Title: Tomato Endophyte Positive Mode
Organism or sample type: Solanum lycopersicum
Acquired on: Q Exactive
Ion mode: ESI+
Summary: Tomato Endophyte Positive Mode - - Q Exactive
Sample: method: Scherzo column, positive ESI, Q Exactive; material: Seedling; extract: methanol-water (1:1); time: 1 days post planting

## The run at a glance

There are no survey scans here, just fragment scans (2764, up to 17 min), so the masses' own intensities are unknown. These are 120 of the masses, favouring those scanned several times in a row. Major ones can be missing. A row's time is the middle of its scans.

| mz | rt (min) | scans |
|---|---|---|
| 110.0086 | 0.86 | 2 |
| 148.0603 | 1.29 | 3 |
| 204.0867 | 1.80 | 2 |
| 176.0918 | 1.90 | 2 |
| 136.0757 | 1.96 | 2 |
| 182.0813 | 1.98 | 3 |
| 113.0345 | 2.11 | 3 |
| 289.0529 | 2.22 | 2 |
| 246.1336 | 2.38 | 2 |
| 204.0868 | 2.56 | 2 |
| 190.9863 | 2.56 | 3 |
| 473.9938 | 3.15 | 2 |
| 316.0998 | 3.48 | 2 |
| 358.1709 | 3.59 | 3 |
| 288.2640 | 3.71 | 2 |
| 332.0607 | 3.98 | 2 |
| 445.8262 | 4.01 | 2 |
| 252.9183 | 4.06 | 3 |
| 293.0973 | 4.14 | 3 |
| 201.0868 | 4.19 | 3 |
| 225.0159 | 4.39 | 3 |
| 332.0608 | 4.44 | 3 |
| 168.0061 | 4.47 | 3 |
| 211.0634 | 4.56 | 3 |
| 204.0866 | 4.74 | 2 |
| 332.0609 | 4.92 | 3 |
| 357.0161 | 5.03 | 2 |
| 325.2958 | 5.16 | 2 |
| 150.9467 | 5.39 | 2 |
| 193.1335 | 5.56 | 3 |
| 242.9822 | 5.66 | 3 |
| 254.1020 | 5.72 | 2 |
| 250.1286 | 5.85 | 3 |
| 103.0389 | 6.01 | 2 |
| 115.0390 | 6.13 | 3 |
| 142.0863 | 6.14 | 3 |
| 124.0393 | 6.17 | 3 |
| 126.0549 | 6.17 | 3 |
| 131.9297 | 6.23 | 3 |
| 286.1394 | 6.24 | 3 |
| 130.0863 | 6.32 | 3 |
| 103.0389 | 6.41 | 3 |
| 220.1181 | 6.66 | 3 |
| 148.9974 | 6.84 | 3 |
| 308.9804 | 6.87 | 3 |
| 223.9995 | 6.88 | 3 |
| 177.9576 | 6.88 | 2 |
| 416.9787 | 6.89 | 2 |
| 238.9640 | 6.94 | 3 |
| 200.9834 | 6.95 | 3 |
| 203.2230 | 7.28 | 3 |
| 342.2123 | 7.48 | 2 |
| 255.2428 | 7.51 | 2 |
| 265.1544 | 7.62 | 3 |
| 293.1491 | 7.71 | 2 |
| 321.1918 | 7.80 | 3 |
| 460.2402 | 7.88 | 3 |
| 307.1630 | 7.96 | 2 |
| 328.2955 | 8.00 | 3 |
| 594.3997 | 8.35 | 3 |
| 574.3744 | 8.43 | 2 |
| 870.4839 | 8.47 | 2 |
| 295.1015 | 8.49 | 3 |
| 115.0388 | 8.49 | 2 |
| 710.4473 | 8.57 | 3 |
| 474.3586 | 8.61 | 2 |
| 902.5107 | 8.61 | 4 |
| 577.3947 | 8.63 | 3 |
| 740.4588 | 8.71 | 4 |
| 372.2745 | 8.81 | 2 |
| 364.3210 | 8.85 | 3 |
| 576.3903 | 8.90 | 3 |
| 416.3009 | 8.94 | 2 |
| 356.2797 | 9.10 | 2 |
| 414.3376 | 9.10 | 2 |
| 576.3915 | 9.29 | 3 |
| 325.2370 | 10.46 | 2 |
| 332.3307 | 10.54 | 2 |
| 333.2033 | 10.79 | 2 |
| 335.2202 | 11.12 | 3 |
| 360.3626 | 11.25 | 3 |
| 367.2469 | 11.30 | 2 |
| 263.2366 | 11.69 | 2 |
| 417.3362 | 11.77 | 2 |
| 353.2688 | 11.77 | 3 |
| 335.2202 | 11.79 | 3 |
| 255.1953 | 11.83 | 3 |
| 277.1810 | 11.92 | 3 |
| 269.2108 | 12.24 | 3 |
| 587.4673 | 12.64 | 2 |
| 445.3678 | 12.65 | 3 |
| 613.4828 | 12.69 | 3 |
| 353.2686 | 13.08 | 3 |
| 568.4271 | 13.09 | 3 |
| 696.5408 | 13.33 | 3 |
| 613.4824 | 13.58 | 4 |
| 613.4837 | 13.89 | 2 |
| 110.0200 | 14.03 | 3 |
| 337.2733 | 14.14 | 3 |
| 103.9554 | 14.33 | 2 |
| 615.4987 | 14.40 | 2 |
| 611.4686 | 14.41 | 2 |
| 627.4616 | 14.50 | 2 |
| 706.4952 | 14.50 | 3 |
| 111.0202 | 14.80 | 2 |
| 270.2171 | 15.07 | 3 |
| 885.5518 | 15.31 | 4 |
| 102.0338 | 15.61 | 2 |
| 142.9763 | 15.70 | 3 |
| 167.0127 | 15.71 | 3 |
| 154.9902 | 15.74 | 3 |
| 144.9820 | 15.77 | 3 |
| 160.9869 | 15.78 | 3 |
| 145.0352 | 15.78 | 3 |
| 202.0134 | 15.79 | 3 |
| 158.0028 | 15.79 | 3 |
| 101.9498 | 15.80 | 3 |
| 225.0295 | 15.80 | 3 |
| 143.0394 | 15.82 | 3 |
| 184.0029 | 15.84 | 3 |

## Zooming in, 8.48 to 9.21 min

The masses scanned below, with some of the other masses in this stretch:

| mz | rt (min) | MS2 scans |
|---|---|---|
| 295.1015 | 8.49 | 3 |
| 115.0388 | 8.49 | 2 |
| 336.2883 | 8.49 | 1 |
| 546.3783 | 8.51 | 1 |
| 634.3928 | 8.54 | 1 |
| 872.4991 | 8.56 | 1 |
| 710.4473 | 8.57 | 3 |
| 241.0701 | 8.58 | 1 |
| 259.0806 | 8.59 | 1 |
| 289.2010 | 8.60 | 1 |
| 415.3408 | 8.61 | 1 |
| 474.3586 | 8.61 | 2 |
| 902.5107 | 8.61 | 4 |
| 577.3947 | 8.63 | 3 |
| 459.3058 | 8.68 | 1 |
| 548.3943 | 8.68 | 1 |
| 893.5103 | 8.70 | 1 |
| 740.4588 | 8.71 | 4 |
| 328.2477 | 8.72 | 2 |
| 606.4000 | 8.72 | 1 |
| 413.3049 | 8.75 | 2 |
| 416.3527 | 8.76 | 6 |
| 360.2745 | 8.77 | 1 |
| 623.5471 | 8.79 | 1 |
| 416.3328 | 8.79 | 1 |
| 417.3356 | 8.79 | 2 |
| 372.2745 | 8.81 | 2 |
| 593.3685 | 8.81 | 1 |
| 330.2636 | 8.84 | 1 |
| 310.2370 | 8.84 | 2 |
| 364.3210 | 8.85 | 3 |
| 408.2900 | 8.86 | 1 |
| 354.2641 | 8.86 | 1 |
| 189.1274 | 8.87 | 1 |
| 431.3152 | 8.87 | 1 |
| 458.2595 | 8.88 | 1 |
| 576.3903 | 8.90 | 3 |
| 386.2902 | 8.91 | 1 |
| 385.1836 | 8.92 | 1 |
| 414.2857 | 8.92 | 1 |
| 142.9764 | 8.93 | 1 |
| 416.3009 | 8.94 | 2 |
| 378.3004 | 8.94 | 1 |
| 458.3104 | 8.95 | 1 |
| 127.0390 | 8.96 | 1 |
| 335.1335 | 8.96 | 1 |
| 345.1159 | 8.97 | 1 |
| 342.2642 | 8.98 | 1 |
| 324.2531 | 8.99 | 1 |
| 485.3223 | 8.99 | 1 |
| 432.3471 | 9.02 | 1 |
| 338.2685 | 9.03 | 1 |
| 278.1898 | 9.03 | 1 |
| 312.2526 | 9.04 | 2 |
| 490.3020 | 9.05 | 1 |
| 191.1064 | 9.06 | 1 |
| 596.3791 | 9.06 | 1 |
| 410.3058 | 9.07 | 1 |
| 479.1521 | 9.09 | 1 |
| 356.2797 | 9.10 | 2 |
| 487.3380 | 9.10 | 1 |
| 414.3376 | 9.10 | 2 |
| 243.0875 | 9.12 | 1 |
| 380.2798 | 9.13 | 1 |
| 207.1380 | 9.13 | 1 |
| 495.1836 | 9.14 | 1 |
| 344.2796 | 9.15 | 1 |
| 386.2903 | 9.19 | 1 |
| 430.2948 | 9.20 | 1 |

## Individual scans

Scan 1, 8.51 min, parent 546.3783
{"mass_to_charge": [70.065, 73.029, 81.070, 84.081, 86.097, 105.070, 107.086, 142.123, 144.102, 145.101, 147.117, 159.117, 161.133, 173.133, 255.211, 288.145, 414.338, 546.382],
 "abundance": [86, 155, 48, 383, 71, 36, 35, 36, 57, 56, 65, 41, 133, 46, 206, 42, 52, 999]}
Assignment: Likely formula C32H51NO6 ([M+H]+, ion C32H52NO6+). Class: Steroids and steroid derivatives.
Annotated peaks: m/z 546.382 precursor; m/z 414.338 C27H44NO2+; m/z 288.145 C13H22NO6+; m/z 255.211 C19H27+; m/z 173.133 C13H17+; m/z 161.133 C12H17+; m/z 159.117 C12H15+; m/z 147.117 C11H15+; m/z 145.101 C11H13+; m/z 144.102 C7H14NO2+; m/z 142.123 C8H16NO+; m/z 107.086 C8H11+; m/z 105.070 C8H9+; m/z 86.097 C5H12N+; m/z 84.081 C5H10N+; m/z 81.070 C6H9+; m/z 73.029 C3H5O2+; m/z 70.065 C4H8N+

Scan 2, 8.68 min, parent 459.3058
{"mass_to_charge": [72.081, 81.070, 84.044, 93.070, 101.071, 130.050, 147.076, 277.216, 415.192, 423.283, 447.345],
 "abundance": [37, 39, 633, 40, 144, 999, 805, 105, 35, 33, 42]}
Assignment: Likely formula C23H42N2O7 ([M+H]+, ion C23H43N2O7+). Class: Carboxylic acids and derivatives.
Annotated peaks: m/z 277.216 C18H29O2+; m/z 147.076 C5H11N2O3+; m/z 130.050 C5H8NO3+; m/z 101.071 C4H9N2O+; m/z 93.070 C7H9+; m/z 84.044 C4H6NO+

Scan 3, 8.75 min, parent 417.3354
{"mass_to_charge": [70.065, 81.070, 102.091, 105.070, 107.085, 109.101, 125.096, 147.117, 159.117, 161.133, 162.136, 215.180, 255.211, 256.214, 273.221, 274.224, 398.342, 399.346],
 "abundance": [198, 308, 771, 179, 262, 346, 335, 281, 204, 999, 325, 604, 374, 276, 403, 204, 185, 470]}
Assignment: Low-mass fragments fit 161.133 C12H17+, 159.117 C12H15+, 147.117 C11H15+, 125.096 C8H13O+, 109.101 C8H13+, 107.085 C8H11+, 105.070 C8H9+, 102.091 C5H12NO+, 81.070 C6H9+, 70.065 C4H8N+. No formula scored well. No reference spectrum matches.

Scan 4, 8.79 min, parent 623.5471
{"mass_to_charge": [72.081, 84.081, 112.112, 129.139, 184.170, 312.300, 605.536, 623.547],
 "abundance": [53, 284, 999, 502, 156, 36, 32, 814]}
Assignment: Low-mass fragments fit 129.139 C7H17N2+, 112.112 C7H14N+, 84.081 C5H10N+, 72.081 C4H10N+. Tentative formulas, best first: C36H71N4O4+ 0.44. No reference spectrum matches. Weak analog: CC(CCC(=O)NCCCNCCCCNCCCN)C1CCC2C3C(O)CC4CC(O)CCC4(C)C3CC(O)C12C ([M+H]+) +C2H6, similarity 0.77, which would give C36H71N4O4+.

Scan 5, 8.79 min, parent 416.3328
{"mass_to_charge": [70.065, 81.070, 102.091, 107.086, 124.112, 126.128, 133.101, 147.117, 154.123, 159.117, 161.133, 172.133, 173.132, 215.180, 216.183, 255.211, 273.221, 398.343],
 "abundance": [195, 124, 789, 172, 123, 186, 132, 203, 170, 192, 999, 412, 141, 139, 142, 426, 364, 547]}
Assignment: Low-mass fragments fit 173.132 C13H17+, 172.133 C9H18NO2+, 161.133 C12H17+, 159.117 C12H15+, 154.123 C9H16NO+, 147.117 C11H15+, 133.101 C10H13+, 126.128 C8H16N+, 124.112 C8H14N+, 107.086 C8H11+, 102.091 C5H12NO+, 81.070 C6H9+, 70.065 C4H8N+. No formula scored well. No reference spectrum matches.

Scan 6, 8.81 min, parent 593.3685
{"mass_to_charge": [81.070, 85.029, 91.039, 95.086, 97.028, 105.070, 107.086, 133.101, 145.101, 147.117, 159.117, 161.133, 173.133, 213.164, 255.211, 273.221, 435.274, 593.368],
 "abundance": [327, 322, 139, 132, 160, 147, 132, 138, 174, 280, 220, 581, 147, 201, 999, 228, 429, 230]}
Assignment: Likely formula C33H52O9 ([M+H]+, ion C33H53O9+). Class: Steroids and steroid derivatives.
Annotated peaks: m/z 593.368 precursor; m/z 435.274 C25H39O6+; m/z 273.221 C19H29O+; m/z 255.211 C19H27+; m/z 213.164 C16H21+; m/z 173.133 C13H17+; m/z 161.133 C12H17+; m/z 159.117 C12H15+; m/z 147.117 C11H15+; m/z 145.101 C11H13+; m/z 133.101 C10H13+; m/z 107.086 C8H11+; m/z 105.070 C8H9+; m/z 97.028 C5H5O2+; m/z 95.086 C7H11+; m/z 91.039 C3H7O3+; m/z 85.029 C4H5O2+; m/z 81.070 C6H9+

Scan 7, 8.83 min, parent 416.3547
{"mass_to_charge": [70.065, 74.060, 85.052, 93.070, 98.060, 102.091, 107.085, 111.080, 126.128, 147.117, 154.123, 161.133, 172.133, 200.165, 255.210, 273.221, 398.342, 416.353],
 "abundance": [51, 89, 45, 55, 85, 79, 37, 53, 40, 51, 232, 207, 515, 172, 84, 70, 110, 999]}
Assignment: Likely Tomatidine, CC1CCC2(NC1)OC1CC3C4CCC5CC(O)CCC5(C)C4CCC3(C)C1C2C (C27H45NO2, [M+H]+). Class: Steroids and steroid derivatives.
Annotated peaks: m/z 416.353 precursor; m/z 398.342 C27H44NO+ loss of H2O; m/z 273.221 C19H29O+; m/z 255.210 C19H27+; m/z 200.165 C11H22NO2+; m/z 172.133 C9H18NO2+; m/z 161.133 C12H17+; m/z 154.123 C9H16NO+; m/z 147.117 C11H15+; m/z 126.128 C8H16N+; m/z 111.080 C7H11O+; m/z 107.085 C8H11+; m/z 102.091 C5H12NO+; m/z 98.060 C5H8NO+; m/z 93.070 C7H9+; m/z 74.060 C3H8NO+; m/z 70.065 C4H8N+
Ranked candidates for C27H45NO2 [M+H]+: Tomatidine, CC1CCC2(NC1)OC1CC3C4CCC5CC(O)CCC5(C)C4CCC3(C)C1C2C (0.83); something else (0.17)

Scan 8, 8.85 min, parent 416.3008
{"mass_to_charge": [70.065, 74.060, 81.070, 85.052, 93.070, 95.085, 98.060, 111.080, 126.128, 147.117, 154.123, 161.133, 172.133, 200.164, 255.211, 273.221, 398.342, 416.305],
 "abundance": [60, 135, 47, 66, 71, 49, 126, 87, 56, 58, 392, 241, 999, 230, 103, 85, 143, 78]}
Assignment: Likely formula C22H41NO6 ([M+H]+, ion C22H42NO6+). This scan alone may not settle the call.
Annotated peaks: m/z 416.305 precursor; m/z 273.221 C19H29O+; m/z 255.211 C19H27+; m/z 200.164 C11H22NO2+; m/z 172.133 C9H18NO2+; m/z 161.133 C12H17+; m/z 154.123 C9H16NO+; m/z 147.117 C11H15+; m/z 126.128 C8H16N+; m/z 111.080 C7H11O+; m/z 98.060 C5H8NO+; m/z 95.085 C7H11+; m/z 93.070 C7H9+; m/z 81.070 C6H9+; m/z 74.060 C3H8NO+; m/z 70.065 C4H8N+

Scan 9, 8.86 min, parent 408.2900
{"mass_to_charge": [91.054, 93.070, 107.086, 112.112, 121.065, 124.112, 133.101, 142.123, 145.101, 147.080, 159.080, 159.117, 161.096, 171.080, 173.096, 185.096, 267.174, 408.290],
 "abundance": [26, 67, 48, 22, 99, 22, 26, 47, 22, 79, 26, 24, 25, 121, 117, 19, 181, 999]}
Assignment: Likely formula C27H37NO2 ([M+H]+, ion C27H38NO2+).
Annotated peaks: m/z 408.290 precursor; m/z 267.174 C19H23O+; m/z 185.096 C13H13O+; m/z 173.096 C12H13O+; m/z 171.080 C12H11O+; m/z 161.096 C11H13O+; m/z 159.117 C12H15+; m/z 159.080 C11H11O+; m/z 147.080 C10H11O+; m/z 145.101 C11H13+; m/z 142.123 C8H16NO+; m/z 133.101 C10H13+; m/z 124.112 C8H14N+; m/z 121.065 C8H9O+; m/z 112.112 C7H14N+; m/z 107.086 C8H11+; m/z 93.070 C7H9+; m/z 91.054 C7H7+

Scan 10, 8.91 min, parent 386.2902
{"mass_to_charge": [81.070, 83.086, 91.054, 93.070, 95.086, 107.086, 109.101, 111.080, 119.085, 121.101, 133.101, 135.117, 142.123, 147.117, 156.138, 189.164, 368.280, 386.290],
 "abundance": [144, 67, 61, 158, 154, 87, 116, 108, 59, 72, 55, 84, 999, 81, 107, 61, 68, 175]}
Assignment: Likely formula C21H39NO5 ([M+H]+, ion C21H40NO5+). This scan alone may not settle the call.
Annotated peaks: m/z 386.290 precursor; m/z 368.280 C21H38NO4+ loss of H2O; m/z 189.164 C14H21+; m/z 156.138 C9H18NO+; m/z 147.117 C11H15+; m/z 142.123 C8H16NO+; m/z 135.117 C10H15+; m/z 133.101 C10H13+; m/z 121.101 C9H13+; m/z 119.085 C9H11+; m/z 111.080 C7H11O+; m/z 109.101 C8H13+; m/z 107.086 C8H11+; m/z 95.086 C7H11+; m/z 93.070 C7H9+; m/z 91.054 C7H7+; m/z 83.086 C6H11+; m/z 81.070 C6H9+

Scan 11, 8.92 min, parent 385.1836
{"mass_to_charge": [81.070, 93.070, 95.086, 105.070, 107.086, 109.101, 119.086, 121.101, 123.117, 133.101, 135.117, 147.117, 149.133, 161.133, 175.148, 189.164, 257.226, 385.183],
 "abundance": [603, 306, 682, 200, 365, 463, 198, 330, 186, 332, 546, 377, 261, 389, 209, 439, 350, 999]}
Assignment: Ion formula probably C17H30NaO8+. This spectrum alone may not be enough to confirm it.
Annotated peaks: m/z 385.183 precursor; m/z 189.164 C14H21+; m/z 175.148 C13H19+; m/z 161.133 C12H17+; m/z 149.133 C11H17+; m/z 147.117 C11H15+; m/z 135.117 C10H15+; m/z 133.101 C10H13+; m/z 123.117 C9H15+; m/z 121.101 C9H13+; m/z 119.086 C9H11+; m/z 109.101 C8H13+; m/z 107.086 C8H11+; m/z 105.070 C8H9+; m/z 95.086 C7H11+; m/z 93.070 C7H9+; m/z 81.070 C6H9+

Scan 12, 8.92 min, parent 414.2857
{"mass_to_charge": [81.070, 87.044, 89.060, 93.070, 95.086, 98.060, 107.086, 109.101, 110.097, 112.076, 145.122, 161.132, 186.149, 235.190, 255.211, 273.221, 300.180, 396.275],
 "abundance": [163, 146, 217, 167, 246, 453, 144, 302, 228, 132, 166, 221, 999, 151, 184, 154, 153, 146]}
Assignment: Ion formula probably C22H40NO6+.
Annotated peaks: m/z 396.275 C22H38NO5+ loss of H2O; m/z 300.180 C15H26NO5+; m/z 273.221 C19H29O+; m/z 255.211 C19H27+; m/z 235.190 C12H27O4+; m/z 186.149 C10H20NO2+; m/z 161.132 C12H17+; m/z 145.122 C8H17O2+; m/z 112.076 C6H10NO+; m/z 110.097 C7H12N+; m/z 109.101 C8H13+; m/z 107.086 C8H11+; m/z 98.060 C5H8NO+; m/z 95.086 C7H11+; m/z 93.070 C7H9+; m/z 87.044 C4H7O2+; m/z 81.070 C6H9+

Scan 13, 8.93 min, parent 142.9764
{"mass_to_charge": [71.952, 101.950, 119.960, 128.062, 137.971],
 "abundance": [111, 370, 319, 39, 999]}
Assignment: Reads as inorganic or metal-containing ion.

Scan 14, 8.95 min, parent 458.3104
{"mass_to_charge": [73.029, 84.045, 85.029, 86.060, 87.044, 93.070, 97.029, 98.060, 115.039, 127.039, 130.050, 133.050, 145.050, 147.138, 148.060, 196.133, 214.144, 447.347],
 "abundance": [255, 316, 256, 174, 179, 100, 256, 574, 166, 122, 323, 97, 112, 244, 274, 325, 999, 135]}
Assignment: Ion formula probably C24H44NO7+.
Annotated peaks: m/z 214.144 C11H20NO3+; m/z 196.133 C11H18NO2+; m/z 148.060 C5H10NO4+; m/z 147.138 C8H19O2+; m/z 145.050 C6H9O4+; m/z 133.050 C5H9O4+; m/z 130.050 C5H8NO3+; m/z 127.039 C6H7O3+; m/z 115.039 C5H7O3+; m/z 98.060 C5H8NO+; m/z 97.029 C5H5O2+; m/z 93.070 C7H9+; m/z 87.044 C4H7O2+; m/z 86.060 C4H8NO+; m/z 85.029 C4H5O2+; m/z 84.045 C4H6NO+; m/z 73.029 C3H5O2+

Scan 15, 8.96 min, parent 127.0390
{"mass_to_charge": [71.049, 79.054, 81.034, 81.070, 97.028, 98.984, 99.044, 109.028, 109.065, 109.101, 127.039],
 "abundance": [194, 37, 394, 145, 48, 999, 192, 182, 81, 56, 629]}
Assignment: The ion is C6H7O3+. May be an in-source fragment.

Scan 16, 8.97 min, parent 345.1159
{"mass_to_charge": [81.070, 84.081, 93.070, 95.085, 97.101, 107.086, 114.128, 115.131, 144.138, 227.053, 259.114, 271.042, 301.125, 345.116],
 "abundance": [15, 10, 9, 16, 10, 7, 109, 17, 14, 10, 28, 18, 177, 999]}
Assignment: Likely formula C13H22O9 ([M+Na]+, ion C13H22NaO9+). This ion alone may not settle the call.
Annotated peaks: m/z 345.116 precursor; m/z 301.125 C12H22NaO7+ loss of CO2; m/z 271.042 C9H12NaO8+ loss of C4H10O; m/z 259.114 C10H20NaO6+ loss of C3H2O3; m/z 227.053 C8H12NaO6+; m/z 107.086 C8H11+; m/z 97.101 C7H13+; m/z 95.085 C7H11+; m/z 93.070 C7H9+; m/z 81.070 C6H9+

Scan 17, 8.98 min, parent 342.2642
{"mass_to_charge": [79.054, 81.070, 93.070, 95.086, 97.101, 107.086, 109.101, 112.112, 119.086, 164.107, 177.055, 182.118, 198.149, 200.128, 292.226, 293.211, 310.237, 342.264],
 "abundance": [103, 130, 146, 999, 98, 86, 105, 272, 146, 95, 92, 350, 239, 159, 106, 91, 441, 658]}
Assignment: Ion formula probably C19H36NO4+. This scan alone may not settle the call.
Annotated peaks: m/z 342.264 precursor; m/z 310.237 C18H32NO3+ loss of CH4O; m/z 293.211 C18H29O3+; m/z 292.226 C18H30NO2+; m/z 200.128 C10H18NO3+; m/z 198.149 C11H20NO2+; m/z 182.118 C10H16NO2+; m/z 164.107 C10H14NO+; m/z 119.086 C9H11+; m/z 112.112 C7H14N+; m/z 109.101 C8H13+; m/z 107.086 C8H11+; m/z 97.101 C7H13+; m/z 95.086 C7H11+; m/z 93.070 C7H9+; m/z 81.070 C6H9+; m/z 79.054 C6H7+

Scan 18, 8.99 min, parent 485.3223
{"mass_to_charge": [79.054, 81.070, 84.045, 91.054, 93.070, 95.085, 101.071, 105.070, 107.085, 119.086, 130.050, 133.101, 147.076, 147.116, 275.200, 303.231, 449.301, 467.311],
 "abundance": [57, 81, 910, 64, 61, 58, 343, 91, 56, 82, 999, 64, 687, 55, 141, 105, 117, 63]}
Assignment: Likely formula C25H44N2O7 ([M+H]+, ion C25H45N2O7+). Class: Carboxylic acids and derivatives.
Annotated peaks: m/z 467.311 C25H43N2O6+ loss of H2O; m/z 449.301 C25H41N2O5+ loss of 2 H2O; m/z 303.231 C20H31O2+; m/z 275.200 C18H27O2+; m/z 147.116 C11H15+; m/z 147.076 C5H11N2O3+; m/z 133.101 C10H13+; m/z 130.050 C5H8NO3+; m/z 119.086 C9H11+; m/z 107.085 C8H11+; m/z 105.070 C8H9+; m/z 101.071 C4H9N2O+; m/z 95.085 C7H11+; m/z 93.070 C7H9+; m/z 91.054 C7H7+; m/z 84.045 C4H6NO+; m/z 81.070 C6H9+; m/z 79.054 C6H7+

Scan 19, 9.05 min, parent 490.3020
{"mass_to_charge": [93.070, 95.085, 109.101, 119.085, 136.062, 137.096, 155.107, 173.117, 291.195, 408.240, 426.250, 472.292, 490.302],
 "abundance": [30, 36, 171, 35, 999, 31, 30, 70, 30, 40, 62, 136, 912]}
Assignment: Likely formula C25H39N5O5 ([M+H]+, ion C25H40N5O5+).
Annotated peaks: m/z 490.302 precursor; m/z 472.292 C25H38N5O4+ loss of H2O; m/z 426.250 C23H32N5O3+; m/z 173.117 C9H17O3+; m/z 136.062 C5H6N5+; m/z 109.101 C8H13+

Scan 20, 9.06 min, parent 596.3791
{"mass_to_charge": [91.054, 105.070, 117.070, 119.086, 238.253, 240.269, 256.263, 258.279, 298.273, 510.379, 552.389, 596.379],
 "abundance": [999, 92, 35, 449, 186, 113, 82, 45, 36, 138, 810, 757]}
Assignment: Losses from the precursor: CO2 to 552.389, C3H2O3 to 510.379. Tentative formulas, best first: C32H54NO9+ 0.79. Assuming C32H54NO9+: peaks explained: 552.389 C31H54NO7+, 510.379 C29H52NO6+, 258.279 C16H36NO+, 256.263 C16H34NO+, 240.269 C16H34N+, 238.253 C16H32N+, 119.086 C9H11+, 105.070 C8H9+, 91.054 C7H7+. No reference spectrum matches.

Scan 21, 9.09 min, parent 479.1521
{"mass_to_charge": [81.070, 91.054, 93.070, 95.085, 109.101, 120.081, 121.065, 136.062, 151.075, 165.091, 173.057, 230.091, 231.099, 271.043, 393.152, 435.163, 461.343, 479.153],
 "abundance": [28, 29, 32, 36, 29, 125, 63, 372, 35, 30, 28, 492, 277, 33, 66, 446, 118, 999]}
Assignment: Losses from the precursor: CO2 to 435.163, C3H2O3 to 393.152. Low-mass fragments fit 136.062 C5H6N5+, 121.065 C8H9O+, 120.081 C8H10N+, 109.101 C8H13+, 95.085 C7H11+, 93.070 C7H9+, 91.054 C7H7+, 81.070 C6H9+. No formula scored well. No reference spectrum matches.

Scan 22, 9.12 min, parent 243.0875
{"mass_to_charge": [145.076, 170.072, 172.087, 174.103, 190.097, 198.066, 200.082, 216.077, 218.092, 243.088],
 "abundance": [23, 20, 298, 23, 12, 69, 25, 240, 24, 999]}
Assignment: C12H10N4O2, seen as [M+H]+. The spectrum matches lumichrome, Cc1cc2nc3nc(O)nc(O)c3nc2cc1C (MSI level 2). Belongs to Organoheterocyclic compounds > Pteridines and derivatives.
Annotated peaks: m/z 243.088 precursor; m/z 216.077 C11H10N3O2+ loss of HCN; m/z 200.082 C11H10N3O+ loss of HNCO; m/z 198.066 C11H8N3O+ loss of CH3NO; m/z 172.087 C10H10N3+ loss of C2HNO2; m/z 170.072 C10H8N3+ loss of C2H3NO2; m/z 145.076 C9H9N2+ loss of C3H2N2O2

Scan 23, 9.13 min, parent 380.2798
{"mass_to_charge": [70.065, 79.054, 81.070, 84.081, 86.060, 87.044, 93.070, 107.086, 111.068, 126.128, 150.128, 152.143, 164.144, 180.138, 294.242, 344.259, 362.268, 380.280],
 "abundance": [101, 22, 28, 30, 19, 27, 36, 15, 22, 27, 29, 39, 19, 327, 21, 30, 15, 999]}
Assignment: The ion is C22H38NO4+.
Annotated peaks: m/z 380.280 precursor; m/z 362.268 C22H36NO3+ loss of H2O; m/z 344.259 C22H34NO2+ loss of 2 H2O; m/z 294.242 C18H32NO2+ loss of C4H6O2; m/z 180.138 C11H18NO+; m/z 164.144 C11H18N+; m/z 152.143 C10H18N+; m/z 150.128 C10H16N+; m/z 126.128 C8H16N+; m/z 107.086 C8H11+; m/z 93.070 C7H9+; m/z 87.044 C4H7O2+; m/z 86.060 C4H8NO+; m/z 84.081 C5H10N+; m/z 81.070 C6H9+; m/z 79.054 C6H7+; m/z 70.065 C4H8N+

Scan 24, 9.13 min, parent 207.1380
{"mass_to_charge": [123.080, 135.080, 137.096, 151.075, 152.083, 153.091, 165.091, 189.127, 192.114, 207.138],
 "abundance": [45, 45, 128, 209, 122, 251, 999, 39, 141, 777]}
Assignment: Likely formula C13H18O2 ([M+H]+, ion C13H19O2+).
Annotated peaks: m/z 207.138 precursor; m/z 192.114 C12H16O2+•; m/z 165.091 C10H13O2+ loss of C3H6; m/z 153.091 C9H13O2+ loss of C4H6; m/z 152.083 C9H12O2+•; m/z 151.075 C9H11O2+ loss of C4H8; m/z 137.096 C9H13O+ loss of C4H6O; m/z 135.080 C9H11O+ loss of C4H8O; m/z 123.080 C8H11O+ loss of C5H8O
Ranked candidates for C13H18O2 [M+H]+: 2,2,4,6,7-pentamethyl-3H-1-benzofuran-5-ol, Cc1c(C)c2c(c(C)c1O)CC(C)(C)O2 (0.08); 2,5,7,8-tetramethyl-3,4-dihydro-2H-chromen-6-ol, Cc1c(C)c2c(c(C)c1O)CCC(C)O2 (0.04); something else (0.88)

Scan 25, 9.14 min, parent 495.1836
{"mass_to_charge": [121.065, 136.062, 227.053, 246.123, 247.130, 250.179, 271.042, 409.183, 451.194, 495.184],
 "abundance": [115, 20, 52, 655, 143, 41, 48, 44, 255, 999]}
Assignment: Likely formula C22H32O11 ([M+Na]+, ion C22H32NaO11+).
Annotated peaks: m/z 495.184 precursor; m/z 451.194 C21H32NaO9+ loss of CO2; m/z 409.183 C19H30NaO8+ loss of C3H2O3; m/z 271.042 C9H12NaO8+; m/z 247.130 C13H20NaO3+; m/z 246.123 C13H19NaO3+•; m/z 227.053 C8H12NaO6+; m/z 121.065 C8H9O+

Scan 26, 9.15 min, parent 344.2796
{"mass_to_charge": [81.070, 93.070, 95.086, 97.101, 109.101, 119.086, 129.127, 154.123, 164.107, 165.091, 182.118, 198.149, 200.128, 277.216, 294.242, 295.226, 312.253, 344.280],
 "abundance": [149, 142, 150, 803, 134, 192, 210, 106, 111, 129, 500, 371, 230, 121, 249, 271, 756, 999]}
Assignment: The ion is C19H38NO4+. Class: Fatty Acyls.
Annotated peaks: m/z 344.280 precursor; m/z 312.253 C18H34NO3+ loss of CH4O; m/z 295.226 C18H31O3+; m/z 294.242 C18H32NO2+; m/z 277.216 C18H29O2+; m/z 200.128 C10H18NO3+; m/z 198.149 C11H20NO2+; m/z 182.118 C10H16NO2+; m/z 165.091 C10H13O2+; m/z 164.107 C10H14NO+; m/z 154.123 C9H16NO+; m/z 129.127 C8H17O+; m/z 119.086 C9H11+; m/z 109.101 C8H13+; m/z 97.101 C7H13+; m/z 95.086 C7H11+; m/z 93.070 C7H9+; m/z 81.070 C6H9+

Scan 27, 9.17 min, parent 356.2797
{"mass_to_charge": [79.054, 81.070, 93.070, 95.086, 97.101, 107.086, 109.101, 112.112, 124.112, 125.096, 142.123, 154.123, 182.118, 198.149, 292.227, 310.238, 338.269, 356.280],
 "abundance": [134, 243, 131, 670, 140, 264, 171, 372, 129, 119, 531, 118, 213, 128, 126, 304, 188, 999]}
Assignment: The ion is C20H38NO4+.
Annotated peaks: m/z 356.280 precursor; m/z 338.269 C20H36NO3+ loss of H2O; m/z 310.238 C18H32NO3+ loss of C2H6O; m/z 292.227 C18H30NO2+; m/z 198.149 C11H20NO2+; m/z 182.118 C10H16NO2+; m/z 154.123 C9H16NO+; m/z 142.123 C8H16NO+; m/z 125.096 C8H13O+; m/z 124.112 C8H14N+; m/z 112.112 C7H14N+; m/z 109.101 C8H13+; m/z 107.086 C8H11+; m/z 97.101 C7H13+; m/z 95.086 C7H11+; m/z 93.070 C7H9+; m/z 81.070 C6H9+; m/z 79.054 C6H7+

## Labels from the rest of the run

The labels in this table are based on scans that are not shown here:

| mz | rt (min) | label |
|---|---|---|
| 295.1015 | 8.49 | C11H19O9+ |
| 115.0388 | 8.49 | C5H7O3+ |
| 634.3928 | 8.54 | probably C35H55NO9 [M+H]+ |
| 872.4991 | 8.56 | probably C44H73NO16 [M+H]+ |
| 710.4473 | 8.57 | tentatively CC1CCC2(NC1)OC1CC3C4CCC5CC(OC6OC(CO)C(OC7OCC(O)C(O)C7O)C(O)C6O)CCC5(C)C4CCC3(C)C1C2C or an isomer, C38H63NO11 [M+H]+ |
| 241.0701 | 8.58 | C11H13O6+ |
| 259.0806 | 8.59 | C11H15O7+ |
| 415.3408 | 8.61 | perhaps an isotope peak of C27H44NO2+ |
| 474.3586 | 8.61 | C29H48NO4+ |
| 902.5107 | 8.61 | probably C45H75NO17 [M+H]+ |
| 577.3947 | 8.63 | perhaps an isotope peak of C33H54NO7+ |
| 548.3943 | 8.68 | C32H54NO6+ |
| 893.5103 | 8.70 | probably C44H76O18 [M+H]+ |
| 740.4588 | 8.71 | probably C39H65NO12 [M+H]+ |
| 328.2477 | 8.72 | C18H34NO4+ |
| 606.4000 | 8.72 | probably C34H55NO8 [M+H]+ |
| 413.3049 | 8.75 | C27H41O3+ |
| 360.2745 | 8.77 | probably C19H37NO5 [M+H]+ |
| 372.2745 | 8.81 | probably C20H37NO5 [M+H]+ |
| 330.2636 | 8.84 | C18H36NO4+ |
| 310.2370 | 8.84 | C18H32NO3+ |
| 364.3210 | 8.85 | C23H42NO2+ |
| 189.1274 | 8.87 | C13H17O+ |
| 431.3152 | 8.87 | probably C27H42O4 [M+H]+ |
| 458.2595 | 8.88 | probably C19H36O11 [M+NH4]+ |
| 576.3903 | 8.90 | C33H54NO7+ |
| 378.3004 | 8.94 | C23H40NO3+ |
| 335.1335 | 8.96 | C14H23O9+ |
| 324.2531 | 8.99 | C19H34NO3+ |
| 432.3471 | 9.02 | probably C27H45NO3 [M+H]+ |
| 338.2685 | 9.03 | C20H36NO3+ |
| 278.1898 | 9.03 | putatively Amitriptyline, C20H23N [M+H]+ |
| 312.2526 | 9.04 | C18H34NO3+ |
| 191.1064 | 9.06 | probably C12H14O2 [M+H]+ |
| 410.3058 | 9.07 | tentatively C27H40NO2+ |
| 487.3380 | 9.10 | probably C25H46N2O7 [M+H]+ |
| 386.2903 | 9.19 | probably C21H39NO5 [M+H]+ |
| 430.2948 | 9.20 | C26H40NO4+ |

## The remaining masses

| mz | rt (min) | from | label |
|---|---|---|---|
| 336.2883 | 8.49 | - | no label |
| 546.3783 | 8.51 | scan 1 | probably C32H51NO6 [M+H]+ |
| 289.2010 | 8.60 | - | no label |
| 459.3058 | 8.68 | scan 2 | probably C23H42N2O7 [M+H]+ |
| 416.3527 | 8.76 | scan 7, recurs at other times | likely Tomatidine, C27H45NO2 [M+H]+ (perhaps background, or a peak's tail) |
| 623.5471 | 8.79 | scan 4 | no label |
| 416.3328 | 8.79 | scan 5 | no label |
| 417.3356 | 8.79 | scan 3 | no label |
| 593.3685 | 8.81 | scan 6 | probably C33H52O9 [M+H]+ |
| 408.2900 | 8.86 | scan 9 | probably C27H37NO2 [M+H]+ |
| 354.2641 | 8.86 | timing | probably [M+H-H2O]+ of the molecule that gives 372.2745 (C20H37NO5) |
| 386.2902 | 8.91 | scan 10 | probably C21H39NO5 [M+H]+ |
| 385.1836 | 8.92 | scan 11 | tentatively C17H30NaO8+ |
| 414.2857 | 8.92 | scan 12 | tentatively C22H40NO6+ |
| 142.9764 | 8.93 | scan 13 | probably an inorganic or metal-containing ion |
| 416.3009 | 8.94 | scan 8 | probably C22H41NO6 [M+H]+ |
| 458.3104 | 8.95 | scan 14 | tentatively C24H44NO7+ |
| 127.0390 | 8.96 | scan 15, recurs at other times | probably C6H7O3+ (perhaps background, or a peak's tail) |
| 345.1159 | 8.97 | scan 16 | probably C13H22O9 [M+Na]+ |
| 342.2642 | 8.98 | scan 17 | tentatively C19H36NO4+ |
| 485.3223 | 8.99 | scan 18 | probably C25H44N2O7 [M+H]+ |
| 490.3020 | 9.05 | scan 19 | probably C25H39N5O5 [M+H]+ |
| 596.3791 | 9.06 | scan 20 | no label |
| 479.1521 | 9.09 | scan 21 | no label |
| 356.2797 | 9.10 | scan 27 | C20H38NO4+ |
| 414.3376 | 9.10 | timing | probably [M+H-H2O]+ of the molecule that gives 432.3471 (C27H45NO3) |
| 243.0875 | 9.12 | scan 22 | putatively lumichrome, C12H10N4O2 [M+H]+ |
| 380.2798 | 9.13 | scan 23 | C22H38NO4+ |
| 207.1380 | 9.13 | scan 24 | probably C13H18O2 [M+H]+ |
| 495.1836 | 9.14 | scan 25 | probably C22H32O11 [M+Na]+ |
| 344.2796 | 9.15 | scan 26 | C19H38NO4+ |

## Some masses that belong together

- At 8.81 min, 2 masses probably come from one molecule, C20H37NO5: 372.2745 [M+H]+ and 354.2641 [M+H-H2O]+.
- At 9.02 min, 2 masses probably come from one molecule, C27H45NO3: 432.3471 [M+H]+ and 414.3376 [M+H-H2O]+.